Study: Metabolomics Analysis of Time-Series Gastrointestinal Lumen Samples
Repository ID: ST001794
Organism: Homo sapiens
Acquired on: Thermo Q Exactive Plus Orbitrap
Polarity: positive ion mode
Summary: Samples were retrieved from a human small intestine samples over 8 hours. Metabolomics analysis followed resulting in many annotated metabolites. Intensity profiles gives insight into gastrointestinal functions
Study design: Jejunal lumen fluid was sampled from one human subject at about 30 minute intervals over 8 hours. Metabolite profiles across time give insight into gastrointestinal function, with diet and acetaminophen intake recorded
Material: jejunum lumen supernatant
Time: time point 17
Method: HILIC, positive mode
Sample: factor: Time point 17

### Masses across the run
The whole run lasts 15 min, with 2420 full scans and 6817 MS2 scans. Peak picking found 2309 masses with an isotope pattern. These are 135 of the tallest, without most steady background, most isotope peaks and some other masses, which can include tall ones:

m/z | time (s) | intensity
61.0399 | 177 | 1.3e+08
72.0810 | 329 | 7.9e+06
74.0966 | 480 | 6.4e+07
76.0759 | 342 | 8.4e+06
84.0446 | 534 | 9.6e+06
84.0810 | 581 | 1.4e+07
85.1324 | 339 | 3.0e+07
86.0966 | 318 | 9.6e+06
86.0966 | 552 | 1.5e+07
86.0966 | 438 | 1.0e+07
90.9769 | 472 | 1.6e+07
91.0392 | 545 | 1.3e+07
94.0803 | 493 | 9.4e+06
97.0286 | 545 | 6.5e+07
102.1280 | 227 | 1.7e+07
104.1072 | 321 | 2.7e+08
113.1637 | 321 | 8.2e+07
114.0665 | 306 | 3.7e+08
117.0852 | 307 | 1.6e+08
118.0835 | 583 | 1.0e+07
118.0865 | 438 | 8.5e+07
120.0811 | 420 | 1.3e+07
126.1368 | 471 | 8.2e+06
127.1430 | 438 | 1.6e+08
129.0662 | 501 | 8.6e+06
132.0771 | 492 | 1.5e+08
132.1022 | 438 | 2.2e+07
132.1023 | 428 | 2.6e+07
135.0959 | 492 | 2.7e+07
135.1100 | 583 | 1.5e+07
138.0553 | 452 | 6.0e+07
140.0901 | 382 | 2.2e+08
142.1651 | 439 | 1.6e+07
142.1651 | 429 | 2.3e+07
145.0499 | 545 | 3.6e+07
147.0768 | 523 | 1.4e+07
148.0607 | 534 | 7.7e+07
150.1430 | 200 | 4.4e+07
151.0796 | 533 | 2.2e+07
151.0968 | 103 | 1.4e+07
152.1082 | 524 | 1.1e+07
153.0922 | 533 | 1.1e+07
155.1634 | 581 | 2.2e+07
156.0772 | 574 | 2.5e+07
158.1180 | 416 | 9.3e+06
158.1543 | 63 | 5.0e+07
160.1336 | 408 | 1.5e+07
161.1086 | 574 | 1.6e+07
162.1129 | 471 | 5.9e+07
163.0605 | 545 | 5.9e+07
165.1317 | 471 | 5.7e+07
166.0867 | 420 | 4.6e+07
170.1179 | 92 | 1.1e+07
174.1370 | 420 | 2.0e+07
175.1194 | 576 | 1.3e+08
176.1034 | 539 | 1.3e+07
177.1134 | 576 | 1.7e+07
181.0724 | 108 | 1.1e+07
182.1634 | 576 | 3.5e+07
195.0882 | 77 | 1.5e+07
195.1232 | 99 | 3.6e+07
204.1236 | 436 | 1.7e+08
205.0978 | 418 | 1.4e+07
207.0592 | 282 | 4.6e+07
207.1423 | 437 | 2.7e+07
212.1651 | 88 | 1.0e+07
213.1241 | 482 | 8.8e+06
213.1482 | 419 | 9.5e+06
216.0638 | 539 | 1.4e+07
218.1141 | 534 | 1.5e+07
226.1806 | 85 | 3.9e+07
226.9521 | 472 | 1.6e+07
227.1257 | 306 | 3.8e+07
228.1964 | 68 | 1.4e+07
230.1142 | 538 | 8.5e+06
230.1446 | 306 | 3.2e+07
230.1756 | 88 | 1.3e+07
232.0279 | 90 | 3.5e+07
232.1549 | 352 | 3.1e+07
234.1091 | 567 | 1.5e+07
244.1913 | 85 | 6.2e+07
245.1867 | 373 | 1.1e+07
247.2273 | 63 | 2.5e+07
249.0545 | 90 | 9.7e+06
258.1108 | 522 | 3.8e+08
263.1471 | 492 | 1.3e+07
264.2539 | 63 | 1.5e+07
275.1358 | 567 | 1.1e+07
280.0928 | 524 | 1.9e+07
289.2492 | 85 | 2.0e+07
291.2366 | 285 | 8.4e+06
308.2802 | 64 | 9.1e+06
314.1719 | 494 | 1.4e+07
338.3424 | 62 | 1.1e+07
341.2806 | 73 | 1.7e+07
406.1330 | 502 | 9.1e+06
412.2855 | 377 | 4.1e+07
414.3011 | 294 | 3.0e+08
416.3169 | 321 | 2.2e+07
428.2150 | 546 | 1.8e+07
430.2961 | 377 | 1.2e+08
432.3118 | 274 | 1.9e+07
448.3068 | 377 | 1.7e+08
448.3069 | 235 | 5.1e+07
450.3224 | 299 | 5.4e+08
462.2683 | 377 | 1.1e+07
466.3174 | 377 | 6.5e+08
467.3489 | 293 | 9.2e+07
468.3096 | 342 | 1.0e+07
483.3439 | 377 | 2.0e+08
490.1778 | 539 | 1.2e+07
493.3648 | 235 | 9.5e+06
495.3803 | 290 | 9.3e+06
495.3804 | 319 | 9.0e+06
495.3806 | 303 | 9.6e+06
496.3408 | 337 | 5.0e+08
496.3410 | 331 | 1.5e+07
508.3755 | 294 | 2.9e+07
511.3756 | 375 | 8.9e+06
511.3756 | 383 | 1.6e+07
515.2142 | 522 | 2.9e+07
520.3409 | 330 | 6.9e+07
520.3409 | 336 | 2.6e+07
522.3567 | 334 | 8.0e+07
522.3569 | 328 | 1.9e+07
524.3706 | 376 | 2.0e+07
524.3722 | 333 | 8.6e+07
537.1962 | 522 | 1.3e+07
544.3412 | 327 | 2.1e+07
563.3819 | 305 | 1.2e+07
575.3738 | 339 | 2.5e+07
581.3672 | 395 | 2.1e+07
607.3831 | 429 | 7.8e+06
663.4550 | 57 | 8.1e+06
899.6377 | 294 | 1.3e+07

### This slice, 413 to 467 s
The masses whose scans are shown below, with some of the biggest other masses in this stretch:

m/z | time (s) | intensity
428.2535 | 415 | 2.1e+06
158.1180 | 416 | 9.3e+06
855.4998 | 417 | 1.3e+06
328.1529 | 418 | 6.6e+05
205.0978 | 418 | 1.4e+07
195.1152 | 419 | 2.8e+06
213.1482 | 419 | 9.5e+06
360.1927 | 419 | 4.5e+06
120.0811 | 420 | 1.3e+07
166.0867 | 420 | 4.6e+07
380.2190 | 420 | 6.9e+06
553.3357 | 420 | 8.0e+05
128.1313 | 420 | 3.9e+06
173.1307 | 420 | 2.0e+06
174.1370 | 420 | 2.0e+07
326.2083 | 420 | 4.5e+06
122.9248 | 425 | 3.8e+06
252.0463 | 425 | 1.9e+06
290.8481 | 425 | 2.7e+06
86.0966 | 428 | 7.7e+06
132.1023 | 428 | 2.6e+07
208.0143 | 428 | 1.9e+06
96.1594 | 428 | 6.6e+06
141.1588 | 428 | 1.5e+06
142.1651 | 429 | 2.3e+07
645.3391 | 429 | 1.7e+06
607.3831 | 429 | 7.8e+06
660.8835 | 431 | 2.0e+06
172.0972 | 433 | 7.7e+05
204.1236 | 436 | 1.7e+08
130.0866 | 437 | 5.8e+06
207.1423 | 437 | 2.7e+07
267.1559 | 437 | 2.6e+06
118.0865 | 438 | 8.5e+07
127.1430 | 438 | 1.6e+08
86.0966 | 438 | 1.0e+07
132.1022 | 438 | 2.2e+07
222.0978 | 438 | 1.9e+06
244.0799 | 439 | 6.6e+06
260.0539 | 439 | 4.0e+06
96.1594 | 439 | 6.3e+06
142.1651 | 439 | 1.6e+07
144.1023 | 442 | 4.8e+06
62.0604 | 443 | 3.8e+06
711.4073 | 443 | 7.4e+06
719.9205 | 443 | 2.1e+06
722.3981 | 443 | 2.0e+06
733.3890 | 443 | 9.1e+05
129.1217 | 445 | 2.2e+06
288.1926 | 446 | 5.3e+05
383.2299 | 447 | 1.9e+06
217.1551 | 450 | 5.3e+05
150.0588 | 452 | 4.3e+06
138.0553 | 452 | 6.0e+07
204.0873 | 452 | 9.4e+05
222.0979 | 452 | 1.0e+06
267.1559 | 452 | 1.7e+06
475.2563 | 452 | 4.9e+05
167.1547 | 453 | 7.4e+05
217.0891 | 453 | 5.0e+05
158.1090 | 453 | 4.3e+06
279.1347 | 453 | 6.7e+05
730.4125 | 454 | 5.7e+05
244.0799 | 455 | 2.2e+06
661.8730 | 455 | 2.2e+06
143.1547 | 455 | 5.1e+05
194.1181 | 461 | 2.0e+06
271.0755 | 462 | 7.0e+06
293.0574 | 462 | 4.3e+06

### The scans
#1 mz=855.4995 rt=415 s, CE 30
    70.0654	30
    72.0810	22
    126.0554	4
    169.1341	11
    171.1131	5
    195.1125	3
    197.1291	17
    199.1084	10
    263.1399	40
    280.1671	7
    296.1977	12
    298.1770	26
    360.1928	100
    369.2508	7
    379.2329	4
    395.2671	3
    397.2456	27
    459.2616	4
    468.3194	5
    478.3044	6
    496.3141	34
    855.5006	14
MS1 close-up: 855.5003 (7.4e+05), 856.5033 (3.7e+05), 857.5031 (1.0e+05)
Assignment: Tentatively CC(C)C(NC(=O)C(NC(=O)C1CCCN1C(=O)C(N)C(C)O)C(C)C)C(=O)NC(C(=O)N1CCCC1C(=O)N1CCCC1C(=O)NC(Cc1ccccc1)C(=O)O)C(C)C or a related isomer (C43H66N8O10, [M+H]+). Estimated probability 0.51. Likely class: Polypeptides.
Fragment ions: 70.0654 C4H8N+ | 72.0810 C4H10N+ | 126.0554 C6H8NO2+ | 169.1341 C9H17N2O+ | 171.1131 C8H15N2O2+ | 197.1291 C10H17N2O2+ | 199.1084 C9H15N2O3+ | 263.1399 C14H19N2O3+ | 280.1671 C14H22N3O3+ | 296.1977 C15H26N3O3+ | 298.1770 C14H24N3O4+ | 360.1928 C19H26N3O4+ | 369.2508 C18H33N4O4+ | 379.2329 C18H35O8+ | 397.2456 C19H33N4O5+ | 468.3194 C23H42N5O5+ | 478.3044 C24H40N5O5+ | 855.5006 C43H67N8O10+ precursor

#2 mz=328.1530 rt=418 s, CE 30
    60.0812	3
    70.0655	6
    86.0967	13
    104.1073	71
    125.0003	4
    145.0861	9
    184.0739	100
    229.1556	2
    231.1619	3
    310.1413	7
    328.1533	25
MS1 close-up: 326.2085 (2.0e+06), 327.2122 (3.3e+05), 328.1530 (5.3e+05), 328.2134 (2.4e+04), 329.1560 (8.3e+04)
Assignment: A weak lead: LPC 4:0, C12H26NO7P, [M+H]+. Estimated probability 0.62.
Fragment ions: 70.0655 C4H8N+ | 86.0967 C5H12N+ | 104.1073 C5H14NO+ | 125.0003 C2H6O4P+ | 145.0861 C7H13O3+ | 184.0739 C5H15NO4P+ | 310.1413 C12H25NO6P+ loss of H2O | 328.1533 C12H27NO7P+ precursor

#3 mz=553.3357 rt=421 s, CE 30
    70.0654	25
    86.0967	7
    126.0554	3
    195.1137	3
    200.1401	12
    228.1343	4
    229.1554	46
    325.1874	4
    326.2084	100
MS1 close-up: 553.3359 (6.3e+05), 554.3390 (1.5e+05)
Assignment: Tentatively CCC(C)C(NC(=O)C(N)CC(N)=O)C(=O)N1CCCC1C(=O)N1CCCC1C(=O)NC(CC(C)C)C(=O)O or a related isomer (C26H44N6O7, [M+H]+). Estimated probability 0.53. Likely class: Polypeptides.
Fragment ions: 70.0654 C4H8N+ | 86.0967 C5H12N+ | 200.1401 C9H18N3O2+ | 228.1343 C10H18N3O3+ | 229.1554 C11H21N2O3+ | 326.2084 C16H28N3O4+

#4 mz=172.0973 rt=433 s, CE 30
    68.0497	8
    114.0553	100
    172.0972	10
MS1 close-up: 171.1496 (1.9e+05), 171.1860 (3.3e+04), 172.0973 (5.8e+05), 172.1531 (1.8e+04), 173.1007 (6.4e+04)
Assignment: Ion C8H14NO3+, likely [M+H]+ of C8H13NO3; structure open. Estimated probability 0.83. Likely class: Carboxylic acids and derivatives.
Fragment ions: 68.0497 C4H6N+ | 114.0553 C5H8NO2+ loss of C3H6O | 172.0972 C8H14NO3+ precursor
Possible structures for C8H13NO3 [M+H]+ (probability): CC(=O)CC1CCC(C(=O)O)N1 (in silico), p=0.22 | none of these, p=0.78

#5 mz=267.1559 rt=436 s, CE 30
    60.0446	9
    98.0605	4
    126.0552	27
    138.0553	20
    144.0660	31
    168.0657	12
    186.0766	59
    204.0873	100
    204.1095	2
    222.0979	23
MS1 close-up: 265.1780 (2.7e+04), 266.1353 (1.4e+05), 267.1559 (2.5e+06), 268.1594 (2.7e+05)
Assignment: Tentatively CCOC1OC(CO)C(O)C(O)C1NC(C)=O (C10H19NO6, [M+NH4]+). Estimated probability 0.56. Likely class: Organooxygen compounds.
Fragment ions: 60.0446 C2H6NO+ | 126.0552 C6H8NO2+ | 138.0553 C7H8NO2+ | 144.0660 C6H10NO3+ | 168.0657 C8H10NO3+ | 186.0766 C8H12NO4+ | 204.0873 C8H14NO5+ | 222.0979 C8H16NO6+ loss of C2H7N
Possible structures for C10H19NO6 [M+NH4]+ (probability): CCOC1OC(CO)C(O)C(O)C1NC(C)=O, p=0.56 | none of these, p=0.44

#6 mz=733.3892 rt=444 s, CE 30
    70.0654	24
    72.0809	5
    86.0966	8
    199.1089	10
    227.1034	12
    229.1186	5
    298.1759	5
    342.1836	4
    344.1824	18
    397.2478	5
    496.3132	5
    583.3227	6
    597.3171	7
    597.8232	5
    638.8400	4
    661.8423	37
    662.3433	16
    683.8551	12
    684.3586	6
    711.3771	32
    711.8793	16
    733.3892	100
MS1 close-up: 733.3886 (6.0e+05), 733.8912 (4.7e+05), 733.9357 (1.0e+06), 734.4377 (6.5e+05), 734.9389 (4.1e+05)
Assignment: By mass alone: 86.0966 C5H12N+, 72.0809 C4H10N+, 70.0654 C4H8N+. Commonly read as 86.0966 (leucine or isoleucine immonium), 70.0654 (proline immonium), though other structures fit. No formula scored well. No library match.

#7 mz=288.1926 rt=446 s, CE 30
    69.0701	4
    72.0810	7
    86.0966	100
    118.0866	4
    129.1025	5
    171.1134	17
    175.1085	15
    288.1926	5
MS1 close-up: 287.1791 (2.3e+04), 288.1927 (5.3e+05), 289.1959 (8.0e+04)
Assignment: Tentatively Ile-Gly-Val, CCC(C)C(N)C(=O)NCC(=O)NC(C(=O)O)C(C)C or a related isomer (C13H25N3O4, [M+H]+). Estimated probability 0.57. Likely class: Polypeptides.
Fragment ions: 69.0701 C5H9+ | 72.0810 C4H10N+ | 86.0966 C5H12N+ | 118.0866 C5H12NO2+ | 129.1025 C6H13N2O+ | 171.1134 C8H15N2O2+ | 175.1085 C7H15N2O3+ | 288.1926 C13H26N3O4+ precursor

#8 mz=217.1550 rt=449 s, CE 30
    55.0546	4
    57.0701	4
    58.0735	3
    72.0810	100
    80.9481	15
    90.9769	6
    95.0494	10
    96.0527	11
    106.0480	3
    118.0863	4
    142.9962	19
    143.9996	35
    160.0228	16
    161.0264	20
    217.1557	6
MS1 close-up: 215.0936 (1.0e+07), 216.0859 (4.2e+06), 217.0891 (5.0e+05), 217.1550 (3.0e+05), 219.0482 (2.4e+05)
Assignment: Ion C10H21N2O3+, likely [M+H]+ of C10H20N2O3; structure open. The spectrum may be mixed.

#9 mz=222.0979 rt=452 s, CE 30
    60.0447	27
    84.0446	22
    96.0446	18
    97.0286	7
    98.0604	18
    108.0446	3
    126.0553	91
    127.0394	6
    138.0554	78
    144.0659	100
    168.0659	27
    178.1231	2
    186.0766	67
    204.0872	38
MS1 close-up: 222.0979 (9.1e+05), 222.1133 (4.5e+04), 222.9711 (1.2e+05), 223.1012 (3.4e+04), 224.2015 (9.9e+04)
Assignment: C8H15NO6, seen as [M+H]+. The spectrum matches N-acetylglucosamine, OC1C(O)C(CO)OC(O)C1N=C(C)O (MSI level 2). The isomer N-Acetyl-D-Mannosamine (CC(=O)NC(C=O)C(O)C(O)C(O)CO) fits about as well. Compound class: Organic oxygen compounds / Organooxygen compounds.
Fragment ions: 60.0447 C2H6NO+ | 84.0446 C4H6NO+ | 96.0446 C5H6NO+ | 97.0286 C5H5O2+ | 98.0604 C5H8NO+ | 108.0446 C6H6NO+ | 126.0553 C6H8NO2+ | 127.0394 C6H7O3+ | 138.0554 C7H8NO2+ | 144.0659 C6H10NO3+ loss of C2H6O3 | 168.0659 C8H10NO3+ loss of 3 H2O | 186.0766 C8H12NO4+ loss of 2 H2O | 204.0872 C8H14NO5+ loss of H2O

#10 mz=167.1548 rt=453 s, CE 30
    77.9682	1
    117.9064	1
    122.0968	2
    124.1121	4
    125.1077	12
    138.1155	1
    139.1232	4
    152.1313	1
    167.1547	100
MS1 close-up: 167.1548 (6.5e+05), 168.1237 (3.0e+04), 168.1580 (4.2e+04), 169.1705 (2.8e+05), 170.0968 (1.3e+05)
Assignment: Ion formula C10H19N2+; adduct and structure open. Estimated probability 1.00.
Fragment ions: 122.0968 C8H12N+ loss of C2H7N | 124.1121 C8H14N+ loss of C2H5N | 125.1077 C7H13N2+ loss of C3H6 | 139.1232 C8H15N2+ loss of C2H4 | 167.1547 C10H19N2+ precursor

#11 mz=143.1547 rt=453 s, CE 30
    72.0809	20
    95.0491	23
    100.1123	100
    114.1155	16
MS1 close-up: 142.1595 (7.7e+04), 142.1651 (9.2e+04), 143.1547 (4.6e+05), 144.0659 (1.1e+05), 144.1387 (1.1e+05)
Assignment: Ion formula C8H19N2+; adduct and structure open. Estimated probability 0.99.
Fragment ions: 72.0809 C4H10N+ loss of C4H9N | 100.1123 C6H14N+ loss of C2H5N

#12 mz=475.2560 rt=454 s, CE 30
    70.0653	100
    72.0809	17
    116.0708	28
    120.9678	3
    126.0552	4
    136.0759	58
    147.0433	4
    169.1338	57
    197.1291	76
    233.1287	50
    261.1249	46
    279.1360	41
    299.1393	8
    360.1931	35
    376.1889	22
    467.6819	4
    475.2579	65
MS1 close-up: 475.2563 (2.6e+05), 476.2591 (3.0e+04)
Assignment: Ion C24H35N4O6+, likely [M+H]+ of C24H34N4O6; structure open. Estimated probability 0.97. Likely class: Polypeptides.
Fragment ions: 70.0653 C4H8N+ | 72.0809 C4H10N+ | 116.0708 C5H10NO2+ | 136.0759 C8H10NO+ | 169.1338 C9H17N2O+ | 197.1291 C10H17N2O2+ | 233.1287 C13H17N2O2+ | 261.1249 C14H17N2O3+ | 299.1393 C17H19N2O3+ | 360.1931 C19H26N3O4+ | 376.1889 C21H28O6+• | 475.2579 C24H35N4O6+ precursor
Possible structures for C24H34N4O6 [M+H]+ (probability): CC(C)C(N)C(=O)N1CCCC1C(=O)NC(Cc1ccc(O)cc1)C(=O)N1CCCC1C(=O)O (in silico), p=0.23 | none of these, p=0.77

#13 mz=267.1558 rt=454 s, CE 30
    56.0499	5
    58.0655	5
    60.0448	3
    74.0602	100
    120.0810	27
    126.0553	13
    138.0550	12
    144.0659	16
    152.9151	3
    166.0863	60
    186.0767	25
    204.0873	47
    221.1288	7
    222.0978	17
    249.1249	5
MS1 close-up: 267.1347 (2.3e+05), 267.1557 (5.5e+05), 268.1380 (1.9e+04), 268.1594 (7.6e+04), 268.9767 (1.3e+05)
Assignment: Tentative composition C10H23N2O6+. Estimated probability 0.76.
Fragment ions: 56.0499 C3H6N+ | 58.0655 C3H8N+ | 74.0602 C3H8NO+ | 120.0810 C8H10N+ | 126.0553 C6H8NO2+ | 138.0550 C7H8NO2+ | 144.0659 C6H10NO3+ | 166.0863 C9H12NO2+ | 186.0767 C8H12NO4+ | 204.0873 C8H14NO5+ | 222.0978 C8H16NO6+ loss of C2H7N

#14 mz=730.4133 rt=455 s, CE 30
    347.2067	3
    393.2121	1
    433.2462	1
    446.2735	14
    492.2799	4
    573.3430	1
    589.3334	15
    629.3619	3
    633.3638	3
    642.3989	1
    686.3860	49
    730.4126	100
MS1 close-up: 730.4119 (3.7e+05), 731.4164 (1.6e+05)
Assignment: [M+Na]+ of C34H57N7O9; probably CC(C)C(NC(=O)C(NC(=O)C1CCCN1C(=O)C(N)C(C)O)C(C)C)C(=O)NC(C(=O)N1CCCC1C(=O)N1CCCC1C(=O)O)C(C)C or a near isomer. Estimated probability 0.75. Likely class: Polypeptides. Another ion of the same compound would help confirm this.
Fragment ions: 589.3334 C27H46N6NaO7+ | 686.3860 C32H53N7NaO8+ loss of C2H4O | 730.4126 C34H57N7NaO9+ precursor

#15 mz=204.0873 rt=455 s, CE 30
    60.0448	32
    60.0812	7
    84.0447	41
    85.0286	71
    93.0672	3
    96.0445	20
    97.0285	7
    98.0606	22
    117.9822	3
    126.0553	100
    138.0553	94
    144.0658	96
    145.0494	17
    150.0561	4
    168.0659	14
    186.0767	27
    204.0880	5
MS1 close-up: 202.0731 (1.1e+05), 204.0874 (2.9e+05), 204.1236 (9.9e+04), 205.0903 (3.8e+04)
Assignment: Elutes with scan 9, and together they fit one molecule, C8H15NO6, as [M+H]+ there and [M+H-H2O]+ here. So this ion is probably C8H14NO5+.
Fragment ions: 60.0448 C2H6NO+ | 60.0812 C3H10N+ | 84.0447 C4H6NO+ | 85.0286 C4H5O2+ | 96.0445 C5H6NO+ | 97.0285 C5H5O2+ | 98.0606 C5H8NO+ | 126.0553 C6H8NO2+ loss of C2H6O3 | 138.0553 C7H8NO2+ | 144.0658 C6H10NO3+ loss of C2H4O2 | 145.0494 C6H9O4+ loss of C2H5NO | 168.0659 C8H10NO3+ loss of 2 H2O | 186.0767 C8H12NO4+ loss of H2O | 204.0880 C8H14NO5+ precursor

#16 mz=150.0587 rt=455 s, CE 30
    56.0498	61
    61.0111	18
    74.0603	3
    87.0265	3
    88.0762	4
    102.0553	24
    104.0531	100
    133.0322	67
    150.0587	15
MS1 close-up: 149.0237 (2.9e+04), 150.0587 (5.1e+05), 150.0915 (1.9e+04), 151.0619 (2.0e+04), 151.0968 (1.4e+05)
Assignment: Level 2: Methionine | C5H11NO2S | [M+H]+ | CSCCC(N)C(=O)O. Belongs to Organic acids and derivatives > Carboxylic acids and derivatives.
Fragment ions: 56.0498 C3H6N+ loss of C2H6O2S | 61.0111 C2H5S+ loss of C3H7NO2 | 74.0603 C3H8NO+ loss of C2H4OS | 87.0265 C4H7S+ loss of CH5NO2 | 102.0553 C4H8NO2+ loss of CH4S | 104.0531 C4H10NS+ loss of CH2O2 | 133.0322 C5H9O2S+ loss of NH3 | 150.0587 C5H12NO2S+ precursor

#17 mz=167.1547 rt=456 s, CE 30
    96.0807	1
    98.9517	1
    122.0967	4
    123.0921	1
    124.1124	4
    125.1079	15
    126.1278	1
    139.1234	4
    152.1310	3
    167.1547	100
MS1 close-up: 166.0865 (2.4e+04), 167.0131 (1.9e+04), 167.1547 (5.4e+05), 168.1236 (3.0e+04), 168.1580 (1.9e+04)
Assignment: Ion formula C10H19N2+; adduct and structure open. Estimated probability 1.00.
Fragment ions: 96.0807 C6H10N+ loss of C4H9N | 122.0967 C8H12N+ loss of C2H7N | 123.0921 C7H11N2+ loss of C3H8 | 124.1124 C8H14N+ loss of C2H5N | 125.1079 C7H13N2+ loss of C3H6 | 126.1278 C8H16N+ loss of C2H3N | 139.1234 C8H15N2+ loss of C2H4 | 167.1547 C10H19N2+ precursor

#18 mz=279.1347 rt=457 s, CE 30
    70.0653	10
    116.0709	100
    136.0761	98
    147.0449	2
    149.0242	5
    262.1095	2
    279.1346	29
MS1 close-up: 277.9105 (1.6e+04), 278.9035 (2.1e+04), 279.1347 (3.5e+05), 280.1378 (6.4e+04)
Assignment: [M+H]+ of tyrosyl-proline (C14H18N2O4); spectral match. NC(Cc1ccc(O)cc1)C(=O)N1CCCC1C(=O)O. Compound class: Organic acids and derivatives / Carboxylic acids and derivatives.
Fragment ions: 70.0653 C4H8N+ pyrrolinium (proline/pyrrolidine immonium) | 116.0709 C5H10NO2+ (piece *N1CCCC1C(=O)O) | 136.0761 C8H10NO+ tyrosine immonium | 147.0449 C9H7O2+ | 149.0242 C8H5O3+ | 279.1346 C14H19N2O4+ precursor

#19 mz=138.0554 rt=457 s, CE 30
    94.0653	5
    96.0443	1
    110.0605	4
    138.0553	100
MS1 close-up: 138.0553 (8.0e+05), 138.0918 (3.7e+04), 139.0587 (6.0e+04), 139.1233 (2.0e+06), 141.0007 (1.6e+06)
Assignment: Ion formula C7H8NO2+; adduct and structure open. May be an in-source fragment. Estimated probability 1.00.
Fragment ions: 94.0653 C6H8N+ loss of CO2 | 96.0443 C5H6NO+ loss of C2H2O | 110.0605 C6H8NO+ loss of CO | 138.0553 C7H8NO2+ precursor

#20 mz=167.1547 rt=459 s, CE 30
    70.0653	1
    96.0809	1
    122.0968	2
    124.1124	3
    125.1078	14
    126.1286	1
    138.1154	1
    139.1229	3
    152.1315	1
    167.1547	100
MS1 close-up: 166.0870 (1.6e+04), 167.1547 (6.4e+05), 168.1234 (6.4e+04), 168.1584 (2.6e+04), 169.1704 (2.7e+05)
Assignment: Ion formula C10H19N2+; adduct and structure open. Estimated probability 1.00.
Fragment ions: 70.0653 C4H8N+ loss of C6H11N | 96.0809 C6H10N+ loss of C4H9N | 122.0968 C8H12N+ loss of C2H7N | 124.1124 C8H14N+ loss of C2H5N | 125.1078 C7H13N2+ loss of C3H6 | 126.1286 C8H16N+ loss of C2H3N | 139.1229 C8H15N2+ loss of C2H4 | 167.1547 C10H19N2+ precursor

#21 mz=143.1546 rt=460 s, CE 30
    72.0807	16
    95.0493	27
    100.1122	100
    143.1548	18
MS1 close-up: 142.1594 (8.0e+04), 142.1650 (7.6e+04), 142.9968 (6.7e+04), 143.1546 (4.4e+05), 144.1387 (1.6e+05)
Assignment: Ion formula C8H19N2+; adduct and structure open. Estimated probability 0.99.
Fragment ions: 72.0807 C4H10N+ loss of C4H9N | 100.1122 C6H14N+ loss of C2H5N | 143.1548 C8H19N2+ precursor

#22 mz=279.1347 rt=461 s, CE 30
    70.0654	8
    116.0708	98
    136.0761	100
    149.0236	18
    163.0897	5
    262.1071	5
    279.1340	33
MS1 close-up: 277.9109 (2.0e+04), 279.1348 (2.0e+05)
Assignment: [M+H]+ of C14H18N2O4; probably tyrosyl-proline, NC(Cc1ccc(O)cc1)C(=O)N1CCCC1C(=O)O or a near isomer. Estimated probability 0.78. Likely class: Carboxylic acids and derivatives.
Fragment ions: 70.0654 C4H8N+ | 116.0708 C5H10NO2+ | 136.0761 C8H10NO+ | 149.0236 C8H5O3+ | 262.1071 C14H16NO4+ loss of NH3 | 279.1340 C14H19N2O4+ precursor

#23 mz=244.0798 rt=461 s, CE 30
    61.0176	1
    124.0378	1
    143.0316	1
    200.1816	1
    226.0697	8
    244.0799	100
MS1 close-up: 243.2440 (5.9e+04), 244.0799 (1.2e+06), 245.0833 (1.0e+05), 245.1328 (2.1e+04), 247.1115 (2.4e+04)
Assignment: Tentatively N-Acetyl-D-Mannosamine, CC(=O)NC(C=O)C(O)C(O)C(O)CO (C8H15NO6, [M+Na]+). Estimated probability 0.68. Likely class: Organooxygen compounds.
Fragment ions: 124.0378 C4H7NNaO2+ | 143.0316 C4H8NaO4+ | 226.0697 C8H13NNaO5+ loss of H2O | 244.0799 C8H15NNaO6+ precursor
Possible structures for C8H15NO6 [M+Na]+ (probability): N-Acetyl-D-Mannosamine, CC(=O)NC(C=O)C(O)C(O)C(O)CO, p=0.68 | N-acetylglucosamine, CC(=O)NC1C(O)OC(CO)C(O)C1O, p=0.07 | none of these, p=0.25

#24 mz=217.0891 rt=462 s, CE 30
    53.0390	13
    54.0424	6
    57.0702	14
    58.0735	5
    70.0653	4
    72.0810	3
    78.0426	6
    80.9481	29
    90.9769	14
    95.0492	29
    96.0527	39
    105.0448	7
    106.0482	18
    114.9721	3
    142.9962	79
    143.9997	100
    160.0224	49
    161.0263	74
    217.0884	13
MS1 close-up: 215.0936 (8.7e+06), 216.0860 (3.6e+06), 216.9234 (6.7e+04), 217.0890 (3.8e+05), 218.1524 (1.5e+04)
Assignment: Mass differences fit C4H8 to 161.0263. By mass alone: 95.0492 C6H7O+, 57.0702 C4H9+, 53.0390 C4H5+. No formula scored well. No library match.

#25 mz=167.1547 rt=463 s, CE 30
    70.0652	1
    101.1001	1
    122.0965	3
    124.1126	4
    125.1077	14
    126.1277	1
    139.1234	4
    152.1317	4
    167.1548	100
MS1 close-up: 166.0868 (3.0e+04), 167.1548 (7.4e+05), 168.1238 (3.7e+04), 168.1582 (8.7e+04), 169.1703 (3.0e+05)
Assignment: Ion formula C10H19N2+; adduct and structure open. Estimated probability 1.00.
Fragment ions: 70.0652 C4H8N+ loss of C6H11N | 122.0965 C8H12N+ loss of C2H7N | 124.1126 C8H14N+ loss of C2H5N | 125.1077 C7H13N2+ loss of C3H6 | 126.1277 C8H16N+ loss of C2H3N | 139.1234 C8H15N2+ loss of C2H4 | 167.1548 C10H19N2+ precursor

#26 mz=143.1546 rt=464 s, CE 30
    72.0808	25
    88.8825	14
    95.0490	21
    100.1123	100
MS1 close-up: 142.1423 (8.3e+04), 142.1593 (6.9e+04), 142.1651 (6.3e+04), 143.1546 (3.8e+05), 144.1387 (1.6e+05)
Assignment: Ion formula C8H19N2+; adduct and structure open. Estimated probability 0.99.
Fragment ions: 72.0808 C4H10N+ loss of C4H9N | 100.1123 C6H14N+ loss of C2H5N

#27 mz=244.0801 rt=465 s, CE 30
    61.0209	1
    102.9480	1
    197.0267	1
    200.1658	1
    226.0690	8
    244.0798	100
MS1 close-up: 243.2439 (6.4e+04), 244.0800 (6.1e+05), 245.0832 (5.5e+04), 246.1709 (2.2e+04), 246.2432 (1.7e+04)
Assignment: Ion C8H15NNaO6+, likely [M+Na]+ of C8H15NO6; structure open. This scan alone may not settle the call. Estimated probability 0.71.
Fragment ions: 226.0690 C8H13NNaO5+ loss of H2O | 244.0798 C8H15NNaO6+ precursor

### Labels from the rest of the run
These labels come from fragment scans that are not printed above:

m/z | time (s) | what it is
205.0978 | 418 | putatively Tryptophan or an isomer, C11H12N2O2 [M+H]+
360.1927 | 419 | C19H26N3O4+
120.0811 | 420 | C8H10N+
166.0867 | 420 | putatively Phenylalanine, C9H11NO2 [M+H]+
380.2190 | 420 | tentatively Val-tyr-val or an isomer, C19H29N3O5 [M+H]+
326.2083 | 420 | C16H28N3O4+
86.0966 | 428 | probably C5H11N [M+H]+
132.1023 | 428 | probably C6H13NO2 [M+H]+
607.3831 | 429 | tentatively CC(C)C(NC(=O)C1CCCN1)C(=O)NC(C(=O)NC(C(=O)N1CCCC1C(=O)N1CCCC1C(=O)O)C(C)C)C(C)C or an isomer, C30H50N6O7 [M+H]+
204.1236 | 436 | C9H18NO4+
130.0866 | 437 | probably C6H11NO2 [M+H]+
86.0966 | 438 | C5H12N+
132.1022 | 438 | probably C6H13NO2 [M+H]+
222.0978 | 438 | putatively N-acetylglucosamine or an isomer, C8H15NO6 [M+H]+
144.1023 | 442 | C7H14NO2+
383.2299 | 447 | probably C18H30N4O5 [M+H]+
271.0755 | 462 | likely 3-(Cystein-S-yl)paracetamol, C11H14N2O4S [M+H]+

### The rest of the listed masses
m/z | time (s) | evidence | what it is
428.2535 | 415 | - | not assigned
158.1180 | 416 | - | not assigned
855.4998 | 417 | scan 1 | tentatively CC(C)C(NC(=O)C(NC(=O)C1CCCN1C(=O)C(N)C(C)O)C(C)C)C(=O)NC(C(=O)N1CCCC1C(=O)N1CCCC1C(=O)NC(Cc1ccccc1)C(=O)O)C(C)C or an isomer, C43H66N8O10 [M+H]+
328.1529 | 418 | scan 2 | tentatively LPC 4:0, C12H26NO7P [M+H]+
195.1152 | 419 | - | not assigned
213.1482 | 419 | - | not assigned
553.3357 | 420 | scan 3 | tentatively CCC(C)C(NC(=O)C(N)CC(N)=O)C(=O)N1CCCC1C(=O)N1CCCC1C(=O)NC(CC(C)C)C(=O)O or an isomer, C26H44N6O7 [M+H]+
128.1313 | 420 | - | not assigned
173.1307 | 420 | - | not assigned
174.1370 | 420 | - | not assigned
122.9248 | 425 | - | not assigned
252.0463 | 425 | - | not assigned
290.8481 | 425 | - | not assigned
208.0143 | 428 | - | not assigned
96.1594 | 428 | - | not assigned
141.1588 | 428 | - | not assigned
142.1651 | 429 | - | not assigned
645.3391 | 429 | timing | probably [M+K]+ of the molecule that gives 607.3831 (C30H50N6O7)
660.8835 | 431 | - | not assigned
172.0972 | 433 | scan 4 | probably C8H13NO3 [M+H]+
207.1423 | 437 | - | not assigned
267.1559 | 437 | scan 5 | tentatively CCOC1OC(CO)C(O)C(O)C1NC(C)=O, C10H19NO6 [M+NH4]+
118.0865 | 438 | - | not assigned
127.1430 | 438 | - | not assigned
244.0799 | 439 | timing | probably [M+Na]+ of the molecule that gives 222.0978 (putatively N-acetylglucosamine or an isomer)
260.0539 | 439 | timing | probably [M+K]+ of the molecule that gives 222.0978 (putatively N-acetylglucosamine or an isomer)
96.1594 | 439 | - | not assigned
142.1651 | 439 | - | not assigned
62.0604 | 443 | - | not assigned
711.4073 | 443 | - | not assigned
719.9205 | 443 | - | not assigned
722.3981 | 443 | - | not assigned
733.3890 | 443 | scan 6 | not assigned
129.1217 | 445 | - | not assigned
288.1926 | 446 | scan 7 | tentatively Ile-Gly-Val or an isomer, C13H25N3O4 [M+H]+
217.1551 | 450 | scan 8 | probably C10H20N2O3 [M+H]+ (the spectrum may be mixed)
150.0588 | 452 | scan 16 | putatively Methionine, C5H11NO2S [M+H]+
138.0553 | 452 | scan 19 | C7H8NO2+
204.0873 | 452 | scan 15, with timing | probably [M+H-H2O]+ of the molecule that gives 222.0979 (putatively N-acetylglucosamine or an isomer)
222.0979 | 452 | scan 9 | putatively N-acetylglucosamine or an isomer, C8H15NO6 [M+H]+
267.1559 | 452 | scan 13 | tentatively C10H23N2O6+
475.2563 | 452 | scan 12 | probably C24H34N4O6 [M+H]+
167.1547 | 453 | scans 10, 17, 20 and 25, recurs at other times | C10H19N2+ (perhaps background, or a peak's tail)
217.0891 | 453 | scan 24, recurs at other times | not assigned (perhaps background, or a peak's tail)
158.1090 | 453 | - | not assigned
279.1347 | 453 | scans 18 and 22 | putatively tyrosyl-proline, C14H18N2O4 [M+H]+
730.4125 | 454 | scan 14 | likely CC(C)C(NC(=O)C(NC(=O)C1CCCN1C(=O)C(N)C(C)O)C(C)C)C(=O)NC(C(=O)N1CCCC1C(=O)N1CCCC1C(=O)O)C(C)C or an isomer, C34H57N7O9 [M+Na]+
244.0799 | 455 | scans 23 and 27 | tentatively N-Acetyl-D-Mannosamine, C8H15NO6 [M+Na]+
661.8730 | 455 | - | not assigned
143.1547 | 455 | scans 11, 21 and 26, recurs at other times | C8H19N2+ (perhaps background, or a peak's tail)
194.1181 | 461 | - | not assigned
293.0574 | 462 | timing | probably [M+Na]+ of the molecule that gives 271.0755 (likely 3-(Cystein-S-yl)paracetamol)

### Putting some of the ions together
- At 429 s, 2 masses probably come from one molecule, tentatively CC(C)C(NC(=O)C1CCCN1)C(=O)NC(C(=O)NC(C(=O)N1CCCC1C(=O)N1CCCC1C(=O)O)C(C)C)C(C)C or an isomer (C30H50N6O7): 607.3831 [M+H]+ and 645.3391 [M+K]+.
- At 438 s, 3 masses probably come from one molecule, putatively N-acetylglucosamine or an isomer (C8H15NO6): 222.0978 [M+H]+, 244.0799 [M+Na]+ and 260.0539 [M+K]+.
- At 452 s, 2 masses probably come from one molecule, putatively N-acetylglucosamine or an isomer (C8H15NO6): 222.0979 [M+H]+ and 204.0873 [M+H-H2O]+.
- At 462 s, 2 masses probably come from one molecule, likely 3-(Cystein-S-yl)paracetamol (C11H14N2O4S): 271.0755 [M+H]+ and 293.0574 [M+Na]+.